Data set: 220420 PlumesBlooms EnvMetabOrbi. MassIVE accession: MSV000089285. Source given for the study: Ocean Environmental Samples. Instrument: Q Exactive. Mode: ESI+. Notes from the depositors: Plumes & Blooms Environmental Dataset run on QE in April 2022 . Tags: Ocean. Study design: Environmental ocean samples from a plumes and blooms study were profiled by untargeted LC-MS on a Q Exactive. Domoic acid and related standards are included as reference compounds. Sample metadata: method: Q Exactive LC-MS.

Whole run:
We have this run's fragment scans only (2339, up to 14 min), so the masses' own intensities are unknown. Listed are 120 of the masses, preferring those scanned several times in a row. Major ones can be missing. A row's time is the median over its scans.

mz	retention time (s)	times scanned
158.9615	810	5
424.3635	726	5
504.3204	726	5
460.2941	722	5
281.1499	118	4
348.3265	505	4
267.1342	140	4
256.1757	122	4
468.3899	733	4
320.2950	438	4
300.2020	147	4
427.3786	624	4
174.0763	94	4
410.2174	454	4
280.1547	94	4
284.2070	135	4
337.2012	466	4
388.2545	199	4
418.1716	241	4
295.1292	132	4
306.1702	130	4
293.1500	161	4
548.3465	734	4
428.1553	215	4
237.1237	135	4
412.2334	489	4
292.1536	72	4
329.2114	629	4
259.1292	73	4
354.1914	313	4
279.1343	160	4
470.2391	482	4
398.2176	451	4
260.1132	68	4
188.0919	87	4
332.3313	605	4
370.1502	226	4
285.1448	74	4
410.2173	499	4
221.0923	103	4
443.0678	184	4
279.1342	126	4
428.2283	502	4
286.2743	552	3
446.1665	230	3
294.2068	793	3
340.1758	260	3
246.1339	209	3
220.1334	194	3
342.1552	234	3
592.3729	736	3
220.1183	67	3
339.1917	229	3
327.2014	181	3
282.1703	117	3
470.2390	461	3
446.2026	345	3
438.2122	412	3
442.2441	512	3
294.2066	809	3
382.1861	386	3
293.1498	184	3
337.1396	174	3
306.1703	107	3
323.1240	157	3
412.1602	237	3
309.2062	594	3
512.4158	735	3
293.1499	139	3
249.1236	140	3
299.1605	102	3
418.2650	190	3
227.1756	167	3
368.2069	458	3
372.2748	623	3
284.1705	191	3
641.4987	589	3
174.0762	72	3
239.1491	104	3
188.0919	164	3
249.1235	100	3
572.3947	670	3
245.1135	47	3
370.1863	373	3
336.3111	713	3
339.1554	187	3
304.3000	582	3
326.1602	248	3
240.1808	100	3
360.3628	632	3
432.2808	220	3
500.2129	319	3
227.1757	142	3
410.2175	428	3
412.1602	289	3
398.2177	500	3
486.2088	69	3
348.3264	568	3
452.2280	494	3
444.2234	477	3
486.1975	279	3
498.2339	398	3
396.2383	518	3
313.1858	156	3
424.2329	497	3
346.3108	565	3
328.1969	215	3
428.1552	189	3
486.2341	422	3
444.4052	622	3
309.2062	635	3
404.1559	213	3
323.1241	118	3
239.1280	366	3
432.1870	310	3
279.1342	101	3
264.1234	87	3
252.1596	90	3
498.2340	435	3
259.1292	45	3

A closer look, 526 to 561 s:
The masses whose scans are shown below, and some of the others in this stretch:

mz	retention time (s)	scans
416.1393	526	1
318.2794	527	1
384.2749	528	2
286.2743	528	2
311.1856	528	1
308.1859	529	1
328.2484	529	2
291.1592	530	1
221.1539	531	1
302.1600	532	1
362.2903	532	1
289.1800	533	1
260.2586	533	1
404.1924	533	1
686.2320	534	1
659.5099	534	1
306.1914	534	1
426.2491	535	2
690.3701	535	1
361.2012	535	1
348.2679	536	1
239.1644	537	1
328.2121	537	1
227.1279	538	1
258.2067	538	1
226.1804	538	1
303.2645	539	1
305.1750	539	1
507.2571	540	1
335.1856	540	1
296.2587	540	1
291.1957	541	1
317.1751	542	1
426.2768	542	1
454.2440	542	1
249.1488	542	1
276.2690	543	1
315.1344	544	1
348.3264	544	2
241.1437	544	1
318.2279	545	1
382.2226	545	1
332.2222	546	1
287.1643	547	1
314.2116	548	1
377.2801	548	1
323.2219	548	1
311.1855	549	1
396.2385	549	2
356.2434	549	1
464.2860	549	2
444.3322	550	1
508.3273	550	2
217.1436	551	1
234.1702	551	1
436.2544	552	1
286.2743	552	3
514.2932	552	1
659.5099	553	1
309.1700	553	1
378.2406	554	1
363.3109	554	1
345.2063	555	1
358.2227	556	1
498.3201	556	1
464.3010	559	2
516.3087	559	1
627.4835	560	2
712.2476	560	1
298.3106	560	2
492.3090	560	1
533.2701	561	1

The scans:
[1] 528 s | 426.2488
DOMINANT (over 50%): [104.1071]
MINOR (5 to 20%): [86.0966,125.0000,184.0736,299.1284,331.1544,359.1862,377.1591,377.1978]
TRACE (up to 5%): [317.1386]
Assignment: The ion is C22H36NO7+.
Annotated peaks: 359.1862 = C21H27O5+; 331.1544 = C19H23O5+

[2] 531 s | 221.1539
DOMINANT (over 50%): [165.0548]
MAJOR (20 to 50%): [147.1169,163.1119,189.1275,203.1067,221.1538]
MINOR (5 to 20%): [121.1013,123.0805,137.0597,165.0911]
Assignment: The ion is C14H21O2+.
Annotated peaks: 221.1538 = C14H21O2+ (precursor); 189.1275 = C13H17O+ loss of CH4O; 165.0911 = C10H13O2+ loss of C4H8; 163.1119 = C11H15O+ loss of C3H6O; 147.1169 = C11H15+ loss of C3H6O2; 137.0597 = C8H9O2+ loss of C6H12; 123.0805 = C8H11O+ loss of C6H10O; 121.1013 = C9H13+

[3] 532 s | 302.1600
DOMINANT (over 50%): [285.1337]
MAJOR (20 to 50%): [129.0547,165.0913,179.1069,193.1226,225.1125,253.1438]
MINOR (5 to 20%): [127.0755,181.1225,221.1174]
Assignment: C14H24NO6+; most likely C14H20O6 as [M+NH4]+. No structure assigned.
Annotated peaks: 285.1337 = C14H21O6+ loss of NH3; 225.1125 = C12H17O4+ loss of C2H7NO2; 221.1174 = C13H17O3+; 193.1226 = C12H17O2+; 181.1225 = C11H17O2+; 179.1069 = C11H15O2+; 165.0913 = C10H13O2+; 129.0547 = C6H9O3+; 127.0755 = C7H11O2+

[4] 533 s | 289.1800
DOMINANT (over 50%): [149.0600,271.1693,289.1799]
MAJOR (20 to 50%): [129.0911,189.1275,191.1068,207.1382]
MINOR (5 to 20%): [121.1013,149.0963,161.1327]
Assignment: The ion is C18H25O3+.
Annotated peaks: 289.1799 = C18H25O3+ (precursor); 271.1693 = C18H23O2+ loss of H2O; 207.1382 = C13H19O2+ loss of C5H6O; 191.1068 = C12H15O2+ loss of C6H10O; 189.1275 = C13H17O+; 161.1327 = C12H17+; 149.0963 = C10H13O+; 149.0600 = C9H9O2+; 129.0911 = C7H13O2+; 121.1013 = C9H13+

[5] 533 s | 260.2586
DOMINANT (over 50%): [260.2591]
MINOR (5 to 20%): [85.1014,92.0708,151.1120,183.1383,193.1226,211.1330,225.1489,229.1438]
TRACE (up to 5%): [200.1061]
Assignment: Best ion formula, uncertain: C15H34NO2+.

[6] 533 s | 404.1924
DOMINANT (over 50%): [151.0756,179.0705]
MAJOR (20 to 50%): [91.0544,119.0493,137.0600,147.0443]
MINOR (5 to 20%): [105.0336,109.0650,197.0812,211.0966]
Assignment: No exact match. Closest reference: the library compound, COc1c(CCC(=O)O)cccc1OC1OC(CO)C(O)C(O)C1O ([M+NH4]+ 376.1602), shifted by +28.0313 (+C2H4). Likely C18H26O9, observed as [M+NH4]+. Treat the relationship as a lead only.
Annotated peaks: 197.0812 = C10H13O4+; 179.0705 = C10H11O3+; 151.0756 = C9H11O2+; 137.0600 = C8H9O2+; 119.0493 = C8H7O+; 109.0650 = C7H9O+; 91.0544 = C7H7+

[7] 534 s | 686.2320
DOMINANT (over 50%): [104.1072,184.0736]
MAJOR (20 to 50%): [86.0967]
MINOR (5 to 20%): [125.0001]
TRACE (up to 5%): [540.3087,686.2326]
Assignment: By mass alone: 104.1072 C5H14NO+, 86.0967 C5H12N+. Possible markers: 104.1072 (choline).

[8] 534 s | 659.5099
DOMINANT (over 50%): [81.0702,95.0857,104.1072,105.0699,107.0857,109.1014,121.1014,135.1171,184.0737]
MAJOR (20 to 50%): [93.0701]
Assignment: SM 31:2;O2, C36H71N2O6P, [M+H]+; sphingomyelin by its class-specific fragments.
Annotated peaks: 184.0737 = C5H15NO4P+; 135.1171 = C10H15+; 121.1014 = C9H13+; 109.1014 = C8H13+; 107.0857 = C8H11+; 105.0699 = C8H9+; 104.1072 = C5H14NO+; 95.0857 = C7H11+; 93.0701 = C7H9+; 81.0702 = C6H9+

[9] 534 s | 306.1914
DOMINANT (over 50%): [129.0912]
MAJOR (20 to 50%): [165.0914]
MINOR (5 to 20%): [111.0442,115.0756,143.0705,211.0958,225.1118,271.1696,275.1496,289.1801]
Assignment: C14H28NO6+; most likely C14H24O6 as [M+NH4]+. No structure assigned.
Annotated peaks: 275.1496 = C13H23O6+ loss of CH5N; 225.1118 = C12H17O4+; 211.0958 = C11H15O4+; 165.0914 = C10H13O2+; 143.0705 = C7H11O3+; 129.0912 = C7H13O2+; 115.0756 = C6H11O2+; 111.0442 = C6H7O2+
Ranked candidates for C14H24O6 [M+NH4]+: 26% 6-O-(6-methoxy-6-oxohexyl) 1-O-methyl hexanedioate, COC(=O)CCCCCOC(=O)CCCCC(=O)OC; 74% not listed

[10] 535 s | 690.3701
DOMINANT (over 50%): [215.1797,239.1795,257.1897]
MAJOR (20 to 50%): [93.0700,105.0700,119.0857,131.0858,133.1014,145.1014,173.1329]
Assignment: Best ion formula, uncertain: C33H56NO14+.
Annotated peaks: 257.1897 = C18H25O+; 239.1795 = C18H23+; 215.1797 = C16H23+; 173.1329 = C13H17+; 145.1014 = C11H13+; 133.1014 = C10H13+; 131.0858 = C10H11+; 119.0857 = C9H11+; 105.0700 = C8H9+; 93.0700 = C7H9+

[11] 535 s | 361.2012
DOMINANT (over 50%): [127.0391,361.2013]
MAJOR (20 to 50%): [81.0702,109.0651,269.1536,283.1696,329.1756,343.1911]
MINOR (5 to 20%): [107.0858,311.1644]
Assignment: The ion is C21H29O5+.
Annotated peaks: 361.2013 = C21H29O5+ (precursor); 343.1911 = C21H27O4+ loss of H2O; 329.1756 = C20H25O4+ loss of CH4O; 311.1644 = C20H23O3+; 283.1696 = C19H23O2+ loss of C2H6O3; 269.1536 = C18H21O2+ loss of C3H8O3; 127.0391 = C6H7O3+; 109.0651 = C7H9O+; 107.0858 = C8H11+; 81.0702 = C6H9+

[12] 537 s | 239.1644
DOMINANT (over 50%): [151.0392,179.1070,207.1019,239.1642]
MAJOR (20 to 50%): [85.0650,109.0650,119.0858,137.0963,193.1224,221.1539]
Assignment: C14H23O3+; most likely C14H22O3 as [M+H]+. No structure assigned.
Annotated peaks: 239.1642 = C14H23O3+ (precursor); 221.1539 = C14H21O2+ loss of H2O; 193.1224 = C12H17O2+ loss of C2H6O; 179.1070 = C11H15O2+ loss of C3H8O; 137.0963 = C9H13O+; 119.0858 = C9H11+; 109.0650 = C7H9O+; 85.0650 = C5H9O+

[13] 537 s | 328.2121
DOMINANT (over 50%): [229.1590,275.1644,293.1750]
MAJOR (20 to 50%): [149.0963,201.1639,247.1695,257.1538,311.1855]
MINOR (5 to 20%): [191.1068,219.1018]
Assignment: C17H30NO5+; most likely C17H26O5 as [M+NH4]+. No structure assigned.
Annotated peaks: 311.1855 = C17H27O5+ loss of NH3; 293.1750 = C17H25O4+ loss of H2O + NH3; 275.1644 = C17H23O3+ loss of 2 H2O + NH3; 257.1538 = C17H21O2+; 247.1695 = C16H23O2+; 229.1590 = C16H21O+; 201.1639 = C15H21+; 149.0963 = C10H13O+

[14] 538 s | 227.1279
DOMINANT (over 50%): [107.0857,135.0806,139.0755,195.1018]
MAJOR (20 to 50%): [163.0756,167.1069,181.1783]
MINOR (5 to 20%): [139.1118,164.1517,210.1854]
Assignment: C12H19O4+; most likely C12H18O4 as [M+H]+. No structure assigned.
Annotated peaks: 195.1018 = C11H15O3+ loss of CH4O; 167.1069 = C10H15O2+ loss of C2H4O2; 163.0756 = C10H11O2+; 139.1118 = C9H15O+ loss of C3H4O3; 139.0755 = C8H11O2+ loss of C4H8O2; 135.0806 = C9H11O+ loss of C3H8O3; 107.0857 = C8H11+

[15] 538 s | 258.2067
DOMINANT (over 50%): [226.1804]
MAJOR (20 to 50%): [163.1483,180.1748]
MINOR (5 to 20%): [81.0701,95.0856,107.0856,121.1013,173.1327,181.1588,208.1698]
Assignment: The ion is C14H28NO3+.
Annotated peaks: 226.1804 = C13H24NO2+ loss of CH4O; 208.1698 = C13H22NO+; 181.1588 = C12H21O+ loss of C2H7NO2; 180.1748 = C12H22N+ loss of C2H6O3; 173.1327 = C13H17+; 163.1483 = C12H19+; 121.1013 = C9H13+; 107.0856 = C8H11+; 95.0856 = C7H11+; 81.0701 = C6H9+

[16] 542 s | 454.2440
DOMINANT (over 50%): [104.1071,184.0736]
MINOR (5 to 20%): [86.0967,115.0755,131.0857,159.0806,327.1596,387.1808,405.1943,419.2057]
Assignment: Ranked ion formulas (unconfirmed): C23H36NO8+, score 0.80. If C23H36NO8+: peaks explained: 419.2057 C23H31O7+, 387.1808 C22H27O6+, 327.1596 C20H23O4+, 159.0806 C11H11O+, 131.0857 C10H11+, 115.0755 C6H11O2+.

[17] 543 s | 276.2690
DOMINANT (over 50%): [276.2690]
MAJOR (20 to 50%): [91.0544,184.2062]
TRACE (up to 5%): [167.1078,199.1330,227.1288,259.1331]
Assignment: [M]+ of C19H34N; a weak lead is Benzyl-dimethyl-decylammonium, CCCCCCCCCC[N+](C)(C)Cc1ccccc1 or something close to it.
Annotated peaks: 276.2690 = C19H34N+ (precursor); 184.2062 = C12H26N+ loss of C7H8; 91.0544 = C7H7+
Ranked candidates: 45% Benzyl-dimethyl-decylammonium, CCCCCCCCCC[N+](C)(C)Cc1ccccc1 as [M]+; 3% N-benzyldodecan-1-amine, CCCCCCCCCCCCNCc1ccccc1 as [M+H]+; 52% not listed

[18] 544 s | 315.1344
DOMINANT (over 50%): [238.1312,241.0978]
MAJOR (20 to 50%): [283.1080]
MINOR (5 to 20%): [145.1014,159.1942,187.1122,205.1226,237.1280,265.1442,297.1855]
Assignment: C17H19N2O4+; most likely C17H18N2O4 as [M+H]+. No structure assigned.
Annotated peaks: 283.1080 = C16H15N2O3+ loss of CH4O; 241.0978 = C14H13N2O2+ loss of C3H6O2; 205.1226 = C13H17O2+; 187.1122 = C13H15O+; 145.1014 = C11H13+

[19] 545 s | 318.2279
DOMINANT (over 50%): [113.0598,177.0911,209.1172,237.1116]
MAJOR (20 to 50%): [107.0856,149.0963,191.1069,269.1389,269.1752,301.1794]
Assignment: C16H32NO5+; most likely C16H28O5 as [M+NH4]+. No structure assigned.
Annotated peaks: 269.1752 = C15H25O4+; 149.0963 = C10H13O+; 113.0598 = C6H9O2+; 107.0856 = C8H11+

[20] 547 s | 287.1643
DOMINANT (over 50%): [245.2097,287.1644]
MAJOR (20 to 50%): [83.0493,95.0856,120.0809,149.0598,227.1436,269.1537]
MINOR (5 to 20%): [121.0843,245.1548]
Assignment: Precursor loses H2O to 269.1537, C2H2O to 245.1548, C2H4O2 to 227.1436. By mass alone: 120.0809 C8H10N+, 95.0856 C7H11+, 83.0493 C5H7O+. Possible markers: 120.0809 (phenylalanine immonium).

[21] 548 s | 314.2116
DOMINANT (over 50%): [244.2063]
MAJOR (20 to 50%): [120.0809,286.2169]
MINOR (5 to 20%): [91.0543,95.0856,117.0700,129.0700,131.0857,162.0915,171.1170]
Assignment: Best ion formula, uncertain: C20H28NO2+.
Annotated peaks: 286.2169 = C19H28NO+ loss of CO; 244.2063 = C17H26N+ loss of C3H2O2; 171.1170 = C13H15+; 162.0915 = C10H12NO+; 131.0857 = C10H11+; 129.0700 = C10H9+; 120.0809 = C8H10N+; 117.0700 = C9H9+; 95.0856 = C7H11+; 91.0543 = C7H7+

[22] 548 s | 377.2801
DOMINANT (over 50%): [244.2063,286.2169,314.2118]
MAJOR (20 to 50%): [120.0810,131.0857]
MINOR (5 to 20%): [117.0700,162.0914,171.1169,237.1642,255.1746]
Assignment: Best ion formula, uncertain: C22H37N2O3+.
Annotated peaks: 314.2118 = C20H28NO2+; 286.2169 = C19H28NO+ loss of C3H9NO2; 244.2063 = C17H26N+; 171.1169 = C13H15+; 162.0914 = C10H12NO+; 131.0857 = C10H11+; 120.0810 = C8H10N+; 117.0700 = C9H9+

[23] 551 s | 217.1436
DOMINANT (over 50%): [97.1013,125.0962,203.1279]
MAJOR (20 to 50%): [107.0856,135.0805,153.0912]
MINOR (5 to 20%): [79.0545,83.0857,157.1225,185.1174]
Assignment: [M+H]+ of C11H20O4, probably Dimethyl azelate, COC(=O)CCCCCCCC(=O)OC. Likely class: Fatty Acyls.
Annotated peaks: 203.1279 = C10H19O4+ loss of CH2; 185.1174 = C10H17O3+ loss of CH4O; 157.1225 = C9H17O2+ (*CCCCCCCC(=O)OC); 153.0912 = C9H13O2+; 135.0805 = C9H11O+; 125.0962 = C8H13O+ loss of C3H8O3; 107.0856 = C8H11+; 97.1013 = C7H13+; 83.0857 = C6H11+; 79.0545 = C6H7+
Ranked candidates for C11H20O4 [M+H]+: 71% Dimethyl azelate, COC(=O)CCCCCCCC(=O)OC; 4% 10-Methoxy-10-oxodecanoic acid, COC(=O)CCCCCCCCC(=O)O; 25% not listed

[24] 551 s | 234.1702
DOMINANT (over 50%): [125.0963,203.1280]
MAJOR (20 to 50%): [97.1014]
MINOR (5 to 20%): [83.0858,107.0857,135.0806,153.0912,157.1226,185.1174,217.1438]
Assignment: Elutes with scan 23, and the two masses fit one molecule, C11H20O4, as [M+H]+ there and [M+NH4]+ here. Tentatively Dimethyl azelate, COC(=O)CCCCCCCC(=O)OC (C11H20O4, [M+NH4]+).
Annotated peaks: 217.1438 = C11H21O4+ loss of NH3; 203.1280 = C10H19O4+ loss of CH5N; 185.1174 = C10H17O3+; 157.1226 = C9H17O2+ loss of C2H7NO2; 153.0912 = C9H13O2+; 135.0806 = C9H11O+; 125.0963 = C8H13O+; 107.0857 = C8H11+; 97.1014 = C7H13+; 83.0858 = C6H11+
Ranked candidates for C11H20O4 [M+NH4]+: 52% Dimethyl azelate, COC(=O)CCCCCCCC(=O)OC; 6% 10-Methoxy-10-oxodecanoic acid, COC(=O)CCCCCCCCC(=O)O; 42% not listed

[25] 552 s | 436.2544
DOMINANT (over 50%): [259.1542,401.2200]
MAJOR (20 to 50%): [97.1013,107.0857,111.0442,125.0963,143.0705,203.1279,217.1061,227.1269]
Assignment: C20H38NO9+; most likely C20H34O9 as [M+NH4]+. No structure assigned.
Annotated peaks: 259.1542 = C13H23O5+; 203.1279 = C10H19O4+; 143.0705 = C7H11O3+; 125.0963 = C8H13O+; 111.0442 = C6H7O2+; 107.0857 = C8H11+; 97.1013 = C7H13+

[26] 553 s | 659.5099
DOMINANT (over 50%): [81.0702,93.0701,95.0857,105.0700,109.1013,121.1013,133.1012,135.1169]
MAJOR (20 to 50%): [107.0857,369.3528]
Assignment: Ranked ion formulas (unconfirmed): C37H71O9+, score 0.79. The first would be C37H70O9 as [M+H]+. If C37H71O9+: fragments: 135.1169 C10H15+, 133.1012 C10H13+, 121.1013 C9H13+, 109.1013 C8H13+, 107.0857 C8H11+, 105.0700 C8H9+, 95.0857 C7H11+, 93.0701 C7H9+, 81.0702 C6H9+.

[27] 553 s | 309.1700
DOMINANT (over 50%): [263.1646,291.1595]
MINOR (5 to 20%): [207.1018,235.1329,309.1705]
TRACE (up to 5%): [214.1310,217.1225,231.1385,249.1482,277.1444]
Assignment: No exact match. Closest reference: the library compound, CC(C(=O)O)=C1CCC2(C)CCC(O)C(C)C2C1=O ([M+H]+ 267.1591), shifted by +42.0106 (+C2H2O). That gives C17H24O5 ([M+H]+). The link is tentative.
Annotated peaks: 309.1705 = C17H25O5+ (precursor); 291.1595 = C17H23O4+ loss of H2O; 263.1646 = C16H23O3+ loss of CH2O2; 249.1482 = C15H21O3+ loss of C2H4O2; 231.1385 = C15H19O2+ loss of C2H6O3; 217.1225 = C14H17O2+ loss of C3H8O3

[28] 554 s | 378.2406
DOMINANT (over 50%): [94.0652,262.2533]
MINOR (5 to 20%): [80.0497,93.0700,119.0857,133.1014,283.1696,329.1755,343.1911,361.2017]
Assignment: The ion is C18H37NO5P+.

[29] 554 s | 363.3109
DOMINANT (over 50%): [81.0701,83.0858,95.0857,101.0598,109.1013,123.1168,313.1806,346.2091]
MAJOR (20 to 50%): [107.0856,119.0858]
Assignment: Best ion formula, uncertain: C20H43O5+. This spectrum alone may not be enough to confirm it.
Annotated peaks: 123.1168 = C9H15+; 119.0858 = C9H11+; 109.1013 = C8H13+; 107.0856 = C8H11+; 101.0598 = C5H9O2+; 95.0857 = C7H11+; 83.0858 = C6H11+; 81.0701 = C6H9+
Ranked candidates for C20H42O5 [M+H]+: 37% 3,6,9,12-Tetraoxatetracosan-1-ol, CCCCCCCCCCCCOCCOCCOCCOCCO; 63% not listed

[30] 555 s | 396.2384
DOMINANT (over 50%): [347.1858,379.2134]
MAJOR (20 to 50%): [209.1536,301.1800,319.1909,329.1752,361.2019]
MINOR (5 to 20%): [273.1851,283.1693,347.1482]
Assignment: C21H34NO6+; most likely C21H30O6 as [M+NH4]+. No structure assigned.
Annotated peaks: 361.2019 = C21H29O5+ loss of H2O + NH3; 347.1858 = C20H27O5+; 329.1752 = C20H25O4+; 319.1909 = C19H27O4+ loss of C2H7NO2; 301.1800 = C19H25O3+; 283.1693 = C19H23O2+; 273.1851 = C18H25O2+; 209.1536 = C13H21O2+

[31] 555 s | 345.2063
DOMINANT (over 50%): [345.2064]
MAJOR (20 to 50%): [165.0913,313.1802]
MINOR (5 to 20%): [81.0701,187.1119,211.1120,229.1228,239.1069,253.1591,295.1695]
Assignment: The ion is C21H29O4+.
Annotated peaks: 345.2064 = C21H29O4+ (precursor); 313.1802 = C20H25O3+ loss of CH4O; 295.1695 = C20H23O2+; 253.1591 = C18H21O+ loss of C3H8O3; 229.1228 = C15H17O2+; 211.1120 = C15H15O+; 187.1119 = C13H15O+; 165.0913 = C10H13O2+; 81.0701 = C6H9+

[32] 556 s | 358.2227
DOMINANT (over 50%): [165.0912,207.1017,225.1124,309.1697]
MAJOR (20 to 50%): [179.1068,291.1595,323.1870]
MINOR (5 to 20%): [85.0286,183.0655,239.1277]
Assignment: C18H32NO6+; most likely C18H28O6 as [M+NH4]+. No structure assigned.
Annotated peaks: 309.1697 = C17H25O5+; 291.1595 = C17H23O4+; 239.1277 = C13H19O4+; 225.1124 = C12H17O4+; 183.0655 = C9H11O4+; 179.1068 = C11H15O2+; 165.0912 = C10H13O2+; 85.0286 = C4H5O2+

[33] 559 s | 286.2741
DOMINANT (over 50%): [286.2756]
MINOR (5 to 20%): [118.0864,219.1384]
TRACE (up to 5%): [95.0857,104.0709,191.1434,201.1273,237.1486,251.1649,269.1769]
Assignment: C17H36NO2+; most likely C17H35NO2 as [M+H]+. No structure assigned.

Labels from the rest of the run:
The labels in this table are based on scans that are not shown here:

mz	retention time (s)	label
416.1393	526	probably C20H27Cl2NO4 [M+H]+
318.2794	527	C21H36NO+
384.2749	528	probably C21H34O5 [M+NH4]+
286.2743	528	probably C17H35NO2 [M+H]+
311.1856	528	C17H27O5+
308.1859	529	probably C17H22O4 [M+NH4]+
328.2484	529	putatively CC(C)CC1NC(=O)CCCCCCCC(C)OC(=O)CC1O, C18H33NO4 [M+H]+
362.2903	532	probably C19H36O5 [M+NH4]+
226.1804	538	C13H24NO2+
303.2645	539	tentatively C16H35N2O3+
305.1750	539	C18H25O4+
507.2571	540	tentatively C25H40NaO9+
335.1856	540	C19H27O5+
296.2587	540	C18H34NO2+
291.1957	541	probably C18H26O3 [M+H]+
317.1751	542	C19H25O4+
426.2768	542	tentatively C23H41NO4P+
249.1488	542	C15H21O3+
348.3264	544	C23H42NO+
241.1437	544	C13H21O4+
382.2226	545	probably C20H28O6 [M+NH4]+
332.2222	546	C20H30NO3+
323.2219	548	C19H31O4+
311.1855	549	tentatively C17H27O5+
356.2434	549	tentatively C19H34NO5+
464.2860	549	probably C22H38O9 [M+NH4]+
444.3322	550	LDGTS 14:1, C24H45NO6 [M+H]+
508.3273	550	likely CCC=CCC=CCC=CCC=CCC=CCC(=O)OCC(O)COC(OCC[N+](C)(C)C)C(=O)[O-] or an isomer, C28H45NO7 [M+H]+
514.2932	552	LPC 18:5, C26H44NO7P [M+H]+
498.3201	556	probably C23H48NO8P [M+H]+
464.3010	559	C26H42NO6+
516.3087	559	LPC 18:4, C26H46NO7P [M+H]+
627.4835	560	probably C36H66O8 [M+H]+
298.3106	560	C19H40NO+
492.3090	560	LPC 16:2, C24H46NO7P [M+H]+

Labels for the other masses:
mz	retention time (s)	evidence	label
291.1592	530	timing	probably [M+H]+ of the molecule that gives 308.1859 (C17H22O4)
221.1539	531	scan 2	C14H21O2+
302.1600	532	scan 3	probably C14H20O6 [M+NH4]+
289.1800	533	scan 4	C18H25O3+
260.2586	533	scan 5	tentatively C15H34NO2+
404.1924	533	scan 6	probably C18H26O9 [M+NH4]+
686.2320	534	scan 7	unassigned
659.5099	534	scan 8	SM 31:2;O2, C36H71N2O6P [M+H]+
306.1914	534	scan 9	probably C14H24O6 [M+NH4]+
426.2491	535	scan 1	C22H36NO7+
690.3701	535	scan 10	tentatively C33H56NO14+
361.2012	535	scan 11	C21H29O5+
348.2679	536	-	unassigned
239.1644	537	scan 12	probably C14H22O3 [M+H]+
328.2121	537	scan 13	probably C17H26O5 [M+NH4]+
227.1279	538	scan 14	probably C12H18O4 [M+H]+
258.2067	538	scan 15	C14H28NO3+
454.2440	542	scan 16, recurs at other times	unassigned (perhaps background, or a peak's tail)
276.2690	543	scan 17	tentatively Benzyl-dimethyl-decylammonium or an isomer, C19H34N [M]+, usually a lab contaminant
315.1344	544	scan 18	probably C17H18N2O4 [M+H]+
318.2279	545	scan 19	probably C16H28O5 [M+NH4]+
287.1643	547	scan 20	unassigned
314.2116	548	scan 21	tentatively C20H28NO2+
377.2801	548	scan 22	tentatively C22H37N2O3+
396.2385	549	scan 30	probably C21H30O6 [M+NH4]+
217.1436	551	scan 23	likely Dimethyl azelate, C11H20O4 [M+H]+
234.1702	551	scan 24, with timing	probably [M+NH4]+ of the molecule that gives 217.1436 (likely Dimethyl azelate)
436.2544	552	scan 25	probably C20H34O9 [M+NH4]+
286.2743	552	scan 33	probably C17H35NO2 [M+H]+
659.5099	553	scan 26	unassigned
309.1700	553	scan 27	probably C17H24O5 [M+H]+
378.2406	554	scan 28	probably C18H37NO5P+
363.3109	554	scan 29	tentatively C20H43O5+
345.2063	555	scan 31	C21H29O4+
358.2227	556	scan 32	probably C18H28O6 [M+NH4]+
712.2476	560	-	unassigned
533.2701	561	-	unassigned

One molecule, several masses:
- At 529 s, 2 masses probably come from one molecule, C17H22O4: 308.1859 [M+NH4]+ and 291.1592 [M+H]+.
- At 551 s, 2 masses probably come from one molecule, likely Dimethyl azelate (C11H20O4): 217.1436 [M+H]+ and 234.1702 [M+NH4]+.